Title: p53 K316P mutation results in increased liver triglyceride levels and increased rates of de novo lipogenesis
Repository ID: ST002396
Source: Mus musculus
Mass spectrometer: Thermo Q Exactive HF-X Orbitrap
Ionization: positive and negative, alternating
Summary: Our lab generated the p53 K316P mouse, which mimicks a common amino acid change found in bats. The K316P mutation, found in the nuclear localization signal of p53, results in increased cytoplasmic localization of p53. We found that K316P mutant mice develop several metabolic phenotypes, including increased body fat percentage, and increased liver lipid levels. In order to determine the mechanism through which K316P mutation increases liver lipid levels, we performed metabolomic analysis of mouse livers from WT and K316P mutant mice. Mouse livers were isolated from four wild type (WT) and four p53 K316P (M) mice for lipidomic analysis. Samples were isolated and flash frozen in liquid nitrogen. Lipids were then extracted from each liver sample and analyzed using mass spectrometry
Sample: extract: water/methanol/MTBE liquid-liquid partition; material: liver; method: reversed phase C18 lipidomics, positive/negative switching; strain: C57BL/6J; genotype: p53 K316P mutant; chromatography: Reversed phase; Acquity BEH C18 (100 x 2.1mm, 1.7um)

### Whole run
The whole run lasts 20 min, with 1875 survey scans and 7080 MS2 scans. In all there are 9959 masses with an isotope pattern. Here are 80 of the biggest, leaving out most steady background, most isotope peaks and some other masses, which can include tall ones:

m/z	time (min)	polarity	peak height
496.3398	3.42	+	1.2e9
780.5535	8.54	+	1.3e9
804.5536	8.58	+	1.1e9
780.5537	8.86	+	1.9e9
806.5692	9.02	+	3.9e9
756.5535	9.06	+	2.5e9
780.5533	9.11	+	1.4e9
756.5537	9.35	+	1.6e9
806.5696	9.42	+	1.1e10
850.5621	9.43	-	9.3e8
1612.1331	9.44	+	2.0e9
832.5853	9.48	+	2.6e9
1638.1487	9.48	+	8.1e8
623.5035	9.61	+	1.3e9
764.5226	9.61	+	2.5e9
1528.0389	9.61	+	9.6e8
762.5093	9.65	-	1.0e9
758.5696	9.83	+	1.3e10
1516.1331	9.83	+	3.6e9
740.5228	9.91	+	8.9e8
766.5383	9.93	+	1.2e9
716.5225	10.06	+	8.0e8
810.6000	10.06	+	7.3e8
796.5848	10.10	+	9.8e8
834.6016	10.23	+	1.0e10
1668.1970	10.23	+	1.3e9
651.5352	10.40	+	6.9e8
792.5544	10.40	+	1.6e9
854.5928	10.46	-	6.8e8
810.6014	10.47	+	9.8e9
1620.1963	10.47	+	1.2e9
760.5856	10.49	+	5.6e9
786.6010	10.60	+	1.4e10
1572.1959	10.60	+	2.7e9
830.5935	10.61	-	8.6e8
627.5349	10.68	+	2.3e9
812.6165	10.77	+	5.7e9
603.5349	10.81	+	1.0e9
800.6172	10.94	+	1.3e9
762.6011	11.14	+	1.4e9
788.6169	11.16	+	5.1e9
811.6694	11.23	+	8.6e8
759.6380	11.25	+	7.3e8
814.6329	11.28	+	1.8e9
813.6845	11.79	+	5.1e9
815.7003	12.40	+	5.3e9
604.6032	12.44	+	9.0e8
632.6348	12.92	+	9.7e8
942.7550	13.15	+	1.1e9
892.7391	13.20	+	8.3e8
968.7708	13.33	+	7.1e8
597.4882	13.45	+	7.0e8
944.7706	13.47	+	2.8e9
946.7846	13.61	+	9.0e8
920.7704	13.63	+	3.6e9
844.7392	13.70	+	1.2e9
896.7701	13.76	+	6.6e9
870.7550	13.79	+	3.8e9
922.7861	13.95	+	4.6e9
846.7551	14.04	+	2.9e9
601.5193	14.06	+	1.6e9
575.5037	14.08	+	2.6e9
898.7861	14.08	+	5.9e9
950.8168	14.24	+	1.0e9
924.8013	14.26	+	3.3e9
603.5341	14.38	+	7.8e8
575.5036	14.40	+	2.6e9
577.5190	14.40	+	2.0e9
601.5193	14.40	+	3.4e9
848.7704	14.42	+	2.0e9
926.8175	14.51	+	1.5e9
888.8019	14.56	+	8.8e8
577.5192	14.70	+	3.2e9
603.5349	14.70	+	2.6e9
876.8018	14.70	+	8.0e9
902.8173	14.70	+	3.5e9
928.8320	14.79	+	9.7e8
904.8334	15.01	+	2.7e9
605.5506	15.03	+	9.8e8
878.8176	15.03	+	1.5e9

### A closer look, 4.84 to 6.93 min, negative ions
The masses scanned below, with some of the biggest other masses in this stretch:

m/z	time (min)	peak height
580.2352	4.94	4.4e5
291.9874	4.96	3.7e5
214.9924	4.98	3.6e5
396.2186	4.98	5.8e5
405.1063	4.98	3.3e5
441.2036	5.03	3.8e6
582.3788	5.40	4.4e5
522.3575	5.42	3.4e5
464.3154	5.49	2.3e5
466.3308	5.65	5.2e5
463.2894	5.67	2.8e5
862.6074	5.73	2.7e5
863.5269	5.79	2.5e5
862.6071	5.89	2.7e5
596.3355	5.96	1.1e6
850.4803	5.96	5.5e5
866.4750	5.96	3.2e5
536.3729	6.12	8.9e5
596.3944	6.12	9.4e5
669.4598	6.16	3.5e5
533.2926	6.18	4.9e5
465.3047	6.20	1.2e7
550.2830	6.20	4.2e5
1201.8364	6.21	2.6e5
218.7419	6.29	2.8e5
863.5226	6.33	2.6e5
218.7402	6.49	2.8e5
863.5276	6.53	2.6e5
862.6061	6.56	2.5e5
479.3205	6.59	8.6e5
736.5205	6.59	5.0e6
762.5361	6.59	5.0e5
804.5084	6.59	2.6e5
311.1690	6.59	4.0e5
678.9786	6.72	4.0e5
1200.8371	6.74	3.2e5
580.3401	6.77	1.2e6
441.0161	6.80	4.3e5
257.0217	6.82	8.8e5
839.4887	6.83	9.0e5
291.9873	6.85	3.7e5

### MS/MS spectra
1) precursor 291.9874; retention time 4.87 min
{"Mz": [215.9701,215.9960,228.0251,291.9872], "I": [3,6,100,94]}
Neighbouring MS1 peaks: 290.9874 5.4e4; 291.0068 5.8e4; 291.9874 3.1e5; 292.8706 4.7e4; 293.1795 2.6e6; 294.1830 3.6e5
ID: Best ion formula, uncertain: C8H4F6NO2S-. Likely class: Benzene and substituted derivatives.
Assigned peaks:
- m/z 291.9872 C8H4F6NO2S- (precursor)
- m/z 228.0251 C8H4F6N- loss of O2S
Candidates for C8H5F6NO2S [M-H]-, with the chance of each:
- 3,5-bis(trifluoromethyl)benzenesulfonamide, NS(=O)(=O)c1cc(C(F)(F)F)cc(C(F)(F)F)c1 (0.11)
- 1-(sulfinoamino)-3,5-bis(trifluoromethyl)benzene, O=S(O)Nc1cc(C(F)(F)F)cc(C(F)(F)F)c1 (0.04)
- other (0.85)

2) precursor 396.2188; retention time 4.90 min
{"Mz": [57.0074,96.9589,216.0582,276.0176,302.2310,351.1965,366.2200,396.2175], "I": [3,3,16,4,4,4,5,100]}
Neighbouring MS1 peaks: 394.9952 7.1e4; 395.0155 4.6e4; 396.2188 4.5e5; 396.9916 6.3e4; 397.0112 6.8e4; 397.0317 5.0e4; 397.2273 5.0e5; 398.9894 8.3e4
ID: Best ion formula, uncertain: C24H30NO4-.
Assigned peaks:
- m/z 396.2175 C24H30NO4- (precursor)
- m/z 351.1965 C23H27O3- loss of CH3NO
Candidates for C24H31NO4 [M-H]-, with the chance of each:
- Diethylamino hydroxybenzoyl hexyl benzoate, CCCCCCOC(=O)c1ccccc1C(=O)c1ccc(N(CC)CC)cc1O (0.16)
- other (0.84)

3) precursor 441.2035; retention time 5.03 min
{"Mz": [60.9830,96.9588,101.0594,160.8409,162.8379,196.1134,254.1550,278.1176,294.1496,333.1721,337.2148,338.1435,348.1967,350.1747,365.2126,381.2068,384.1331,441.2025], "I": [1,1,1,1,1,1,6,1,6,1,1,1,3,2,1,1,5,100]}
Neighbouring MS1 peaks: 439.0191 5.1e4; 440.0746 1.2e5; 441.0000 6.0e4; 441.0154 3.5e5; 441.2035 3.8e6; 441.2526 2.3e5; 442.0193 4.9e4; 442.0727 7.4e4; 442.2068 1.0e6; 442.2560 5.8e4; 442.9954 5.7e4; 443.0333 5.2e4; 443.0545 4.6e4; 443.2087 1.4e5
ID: Ranked ion formulas (unconfirmed): C24H29N2O6-, score 0.86. If right, neutral C24H30N2O6, [M-H]-. If C24H29N2O6-: assigned product ions: 348.1967 C23H26NO2-, 333.1721 C19H25O5-, 254.1550 C17H20NO-, 196.1134 C14H14N-.

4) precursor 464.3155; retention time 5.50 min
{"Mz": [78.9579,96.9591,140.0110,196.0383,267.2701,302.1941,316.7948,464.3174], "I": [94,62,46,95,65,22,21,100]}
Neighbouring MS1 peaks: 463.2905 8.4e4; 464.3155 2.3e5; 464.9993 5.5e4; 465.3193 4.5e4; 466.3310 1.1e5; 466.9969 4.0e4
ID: Best ion formula, uncertain: C23H47NO6P-. This scan alone may not settle the call.

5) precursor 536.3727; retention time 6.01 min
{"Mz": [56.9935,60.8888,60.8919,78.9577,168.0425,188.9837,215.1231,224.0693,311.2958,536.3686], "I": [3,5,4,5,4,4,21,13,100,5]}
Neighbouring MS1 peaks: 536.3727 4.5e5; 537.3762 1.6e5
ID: C27H55NO7P-; most likely C27H56NO7P as [M-H]-. No structure assigned.
Assigned peaks:
- m/z 536.3686 C27H55NO7P- (precursor)
- m/z 311.2958 C20H39O2-
- m/z 224.0693 C7H15NO5P-
Candidates, with the chance of each:
- CCCCCCCCCCCCCCCCCCCC(=O)OCC(O)COP(=O)(O)OCCN(C)C as [M-H]- (0.46)
- CCCCCCCCCCCCCCCCCCOC(=O)CC(O)COP(=O)(O)OCC[N+](C)(C)C as [M-H]- (0.04)
- other (0.50)

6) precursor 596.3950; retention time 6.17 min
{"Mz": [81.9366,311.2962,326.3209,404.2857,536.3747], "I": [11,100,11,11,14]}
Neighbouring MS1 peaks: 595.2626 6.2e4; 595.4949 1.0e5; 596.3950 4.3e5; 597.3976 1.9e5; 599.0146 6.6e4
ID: LPC 20:0, C28H58NO7P, [M+HCOO]-; lysophosphatidylcholine by its class-specific fragments.
Assigned peaks:
- m/z 536.3747 C27H55NO7P- loss of C2H4O2
- m/z 311.2962 C20H39O2-

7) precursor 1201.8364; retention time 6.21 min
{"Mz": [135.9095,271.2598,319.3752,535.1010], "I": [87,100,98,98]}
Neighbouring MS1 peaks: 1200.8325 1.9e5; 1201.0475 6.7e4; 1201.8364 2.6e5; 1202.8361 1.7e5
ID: Best ion formula, uncertain: C62H110N11O12-. The selected precursor is its M+1 isotope peak.

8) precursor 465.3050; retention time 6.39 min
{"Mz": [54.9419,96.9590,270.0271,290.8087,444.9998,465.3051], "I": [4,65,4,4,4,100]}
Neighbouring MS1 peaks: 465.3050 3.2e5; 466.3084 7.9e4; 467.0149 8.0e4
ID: Composition C27H45O4S-; not identified further.

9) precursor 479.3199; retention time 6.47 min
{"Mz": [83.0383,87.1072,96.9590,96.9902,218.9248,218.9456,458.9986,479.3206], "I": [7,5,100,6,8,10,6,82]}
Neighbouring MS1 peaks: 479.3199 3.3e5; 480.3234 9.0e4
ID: Best ion formula, uncertain: C28H47O4S-.

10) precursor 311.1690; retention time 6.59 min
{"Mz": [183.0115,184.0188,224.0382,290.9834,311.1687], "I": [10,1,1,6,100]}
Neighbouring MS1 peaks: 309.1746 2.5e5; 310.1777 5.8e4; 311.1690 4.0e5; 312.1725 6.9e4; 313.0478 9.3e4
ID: Composition C17H27O3S-; not identified further.

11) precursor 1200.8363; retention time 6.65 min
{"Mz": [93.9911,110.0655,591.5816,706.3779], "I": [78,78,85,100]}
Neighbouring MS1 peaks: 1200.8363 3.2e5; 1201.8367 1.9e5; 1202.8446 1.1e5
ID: [M-H]- of C62H111N11O12; a weak lead is CC=CCC(C)C(O)C1C(=O)NC(CC)C(=O)N(C)CC(=O)N(C)C(C(C)CC)C(=O)NC(C(C)C)C(=O)N(C)C(CC(C)C)C(=O)NC(C)C(=O)NC(C)C(=O)N(C)C(CC(C)C)C(=O)N(C)C(CC(C)C)C(=O)N(C)C(C(C)C)C(=O)N1C or something close to it.

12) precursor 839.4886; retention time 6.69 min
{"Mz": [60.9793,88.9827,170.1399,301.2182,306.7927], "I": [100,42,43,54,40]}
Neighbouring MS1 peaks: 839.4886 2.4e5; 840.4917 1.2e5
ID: Composition C48H72O10P-; not identified further. This scan alone may not settle the call. Some main peaks are unassigned, so the spectrum may be mixed.

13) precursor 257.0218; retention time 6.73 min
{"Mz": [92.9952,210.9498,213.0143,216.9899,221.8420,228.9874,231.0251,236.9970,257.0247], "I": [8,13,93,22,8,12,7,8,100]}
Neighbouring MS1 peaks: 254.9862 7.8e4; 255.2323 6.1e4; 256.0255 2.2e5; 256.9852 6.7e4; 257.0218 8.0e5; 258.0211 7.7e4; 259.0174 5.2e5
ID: Likely nickel adduct ion: NiC6H16N2O3Cl-. This scan alone may not settle the call.

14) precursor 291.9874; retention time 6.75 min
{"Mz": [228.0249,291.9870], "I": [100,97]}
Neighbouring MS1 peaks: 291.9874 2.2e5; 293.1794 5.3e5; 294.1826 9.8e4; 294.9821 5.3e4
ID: Best ion formula, uncertain: C8H4F6NO2S-. This scan alone may not settle the call.

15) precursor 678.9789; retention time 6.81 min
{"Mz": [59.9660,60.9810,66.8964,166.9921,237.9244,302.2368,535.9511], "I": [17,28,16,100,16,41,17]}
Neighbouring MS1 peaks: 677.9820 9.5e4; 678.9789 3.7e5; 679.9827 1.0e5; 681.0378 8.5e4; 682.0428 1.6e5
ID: Reads as inorganic or metal-containing ion. This scan alone may not settle the call.

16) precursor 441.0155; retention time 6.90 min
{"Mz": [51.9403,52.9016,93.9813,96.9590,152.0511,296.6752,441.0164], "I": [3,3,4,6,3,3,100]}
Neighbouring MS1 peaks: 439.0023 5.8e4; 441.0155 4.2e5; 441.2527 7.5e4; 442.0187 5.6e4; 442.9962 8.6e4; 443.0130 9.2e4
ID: Reads as inorganic or metal-containing ion.

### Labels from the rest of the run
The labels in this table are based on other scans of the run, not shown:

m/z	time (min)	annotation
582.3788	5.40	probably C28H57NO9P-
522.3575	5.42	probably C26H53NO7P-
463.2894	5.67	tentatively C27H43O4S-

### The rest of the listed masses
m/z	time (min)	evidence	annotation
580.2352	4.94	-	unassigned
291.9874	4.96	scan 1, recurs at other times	tentatively C8H4F6NO2S- (perhaps background, or a peak's tail)
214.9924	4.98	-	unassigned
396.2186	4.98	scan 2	tentatively C24H30NO4-
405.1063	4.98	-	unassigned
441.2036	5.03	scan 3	unassigned
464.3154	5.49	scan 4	tentatively C23H47NO6P-
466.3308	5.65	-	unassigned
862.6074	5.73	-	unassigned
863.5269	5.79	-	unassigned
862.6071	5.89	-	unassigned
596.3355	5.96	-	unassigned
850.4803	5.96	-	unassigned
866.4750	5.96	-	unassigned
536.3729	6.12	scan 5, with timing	C27H55NO7P-, probably an in-source fragment of the molecule that gives 596.3944 (LPC 20:0)
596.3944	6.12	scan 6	LPC 20:0, C28H58NO7P [M+HCOO]-
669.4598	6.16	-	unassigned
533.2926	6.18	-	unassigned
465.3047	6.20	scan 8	probably C27H45O4S-
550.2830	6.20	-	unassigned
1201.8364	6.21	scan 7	perhaps an isotope peak of C62H110N11O12-
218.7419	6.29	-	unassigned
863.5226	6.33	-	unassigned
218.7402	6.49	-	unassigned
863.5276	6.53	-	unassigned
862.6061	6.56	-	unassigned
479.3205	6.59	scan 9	tentatively C28H47O4S-
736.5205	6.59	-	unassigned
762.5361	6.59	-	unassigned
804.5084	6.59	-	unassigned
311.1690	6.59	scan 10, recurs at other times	probably C17H27O3S- (perhaps background, or a peak's tail)
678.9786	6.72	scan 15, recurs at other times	probably an inorganic or metal-containing ion (perhaps background, or a peak's tail)
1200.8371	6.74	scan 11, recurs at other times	tentatively CC=CCC(C)C(O)C1C(=O)NC(CC)C(=O)N(C)CC(=O)N(C)C(C(C)CC)C(=O)NC(C(C)C)C(=O)N(C)C(CC(C)C)C(=O)NC(C)C(=O)NC(C)C(=O)N(C)C(CC(C)C)C(=O)N(C)C(CC(C)C)C(=O)N(C)C(C(C)C)C(=O)N1C or an isomer, C62H111N11O12 [M-H]- (perhaps background, or a peak's tail)
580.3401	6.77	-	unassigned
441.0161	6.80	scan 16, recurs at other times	probably an inorganic or metal-containing ion (perhaps background, or a peak's tail)
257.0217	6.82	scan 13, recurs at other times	probably a nickel adduct ion (perhaps background, or a peak's tail)
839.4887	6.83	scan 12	probably C48H72O10P- (the spectrum may be mixed)
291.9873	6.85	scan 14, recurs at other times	tentatively C8H4F6NO2S- (perhaps background, or a peak's tail)

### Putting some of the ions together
- At 6.12 min, 2 masses probably come from one molecule, LPC 20:0 (C28H58NO7P): 596.3944 [M+HCOO]- and 536.3729 fragment.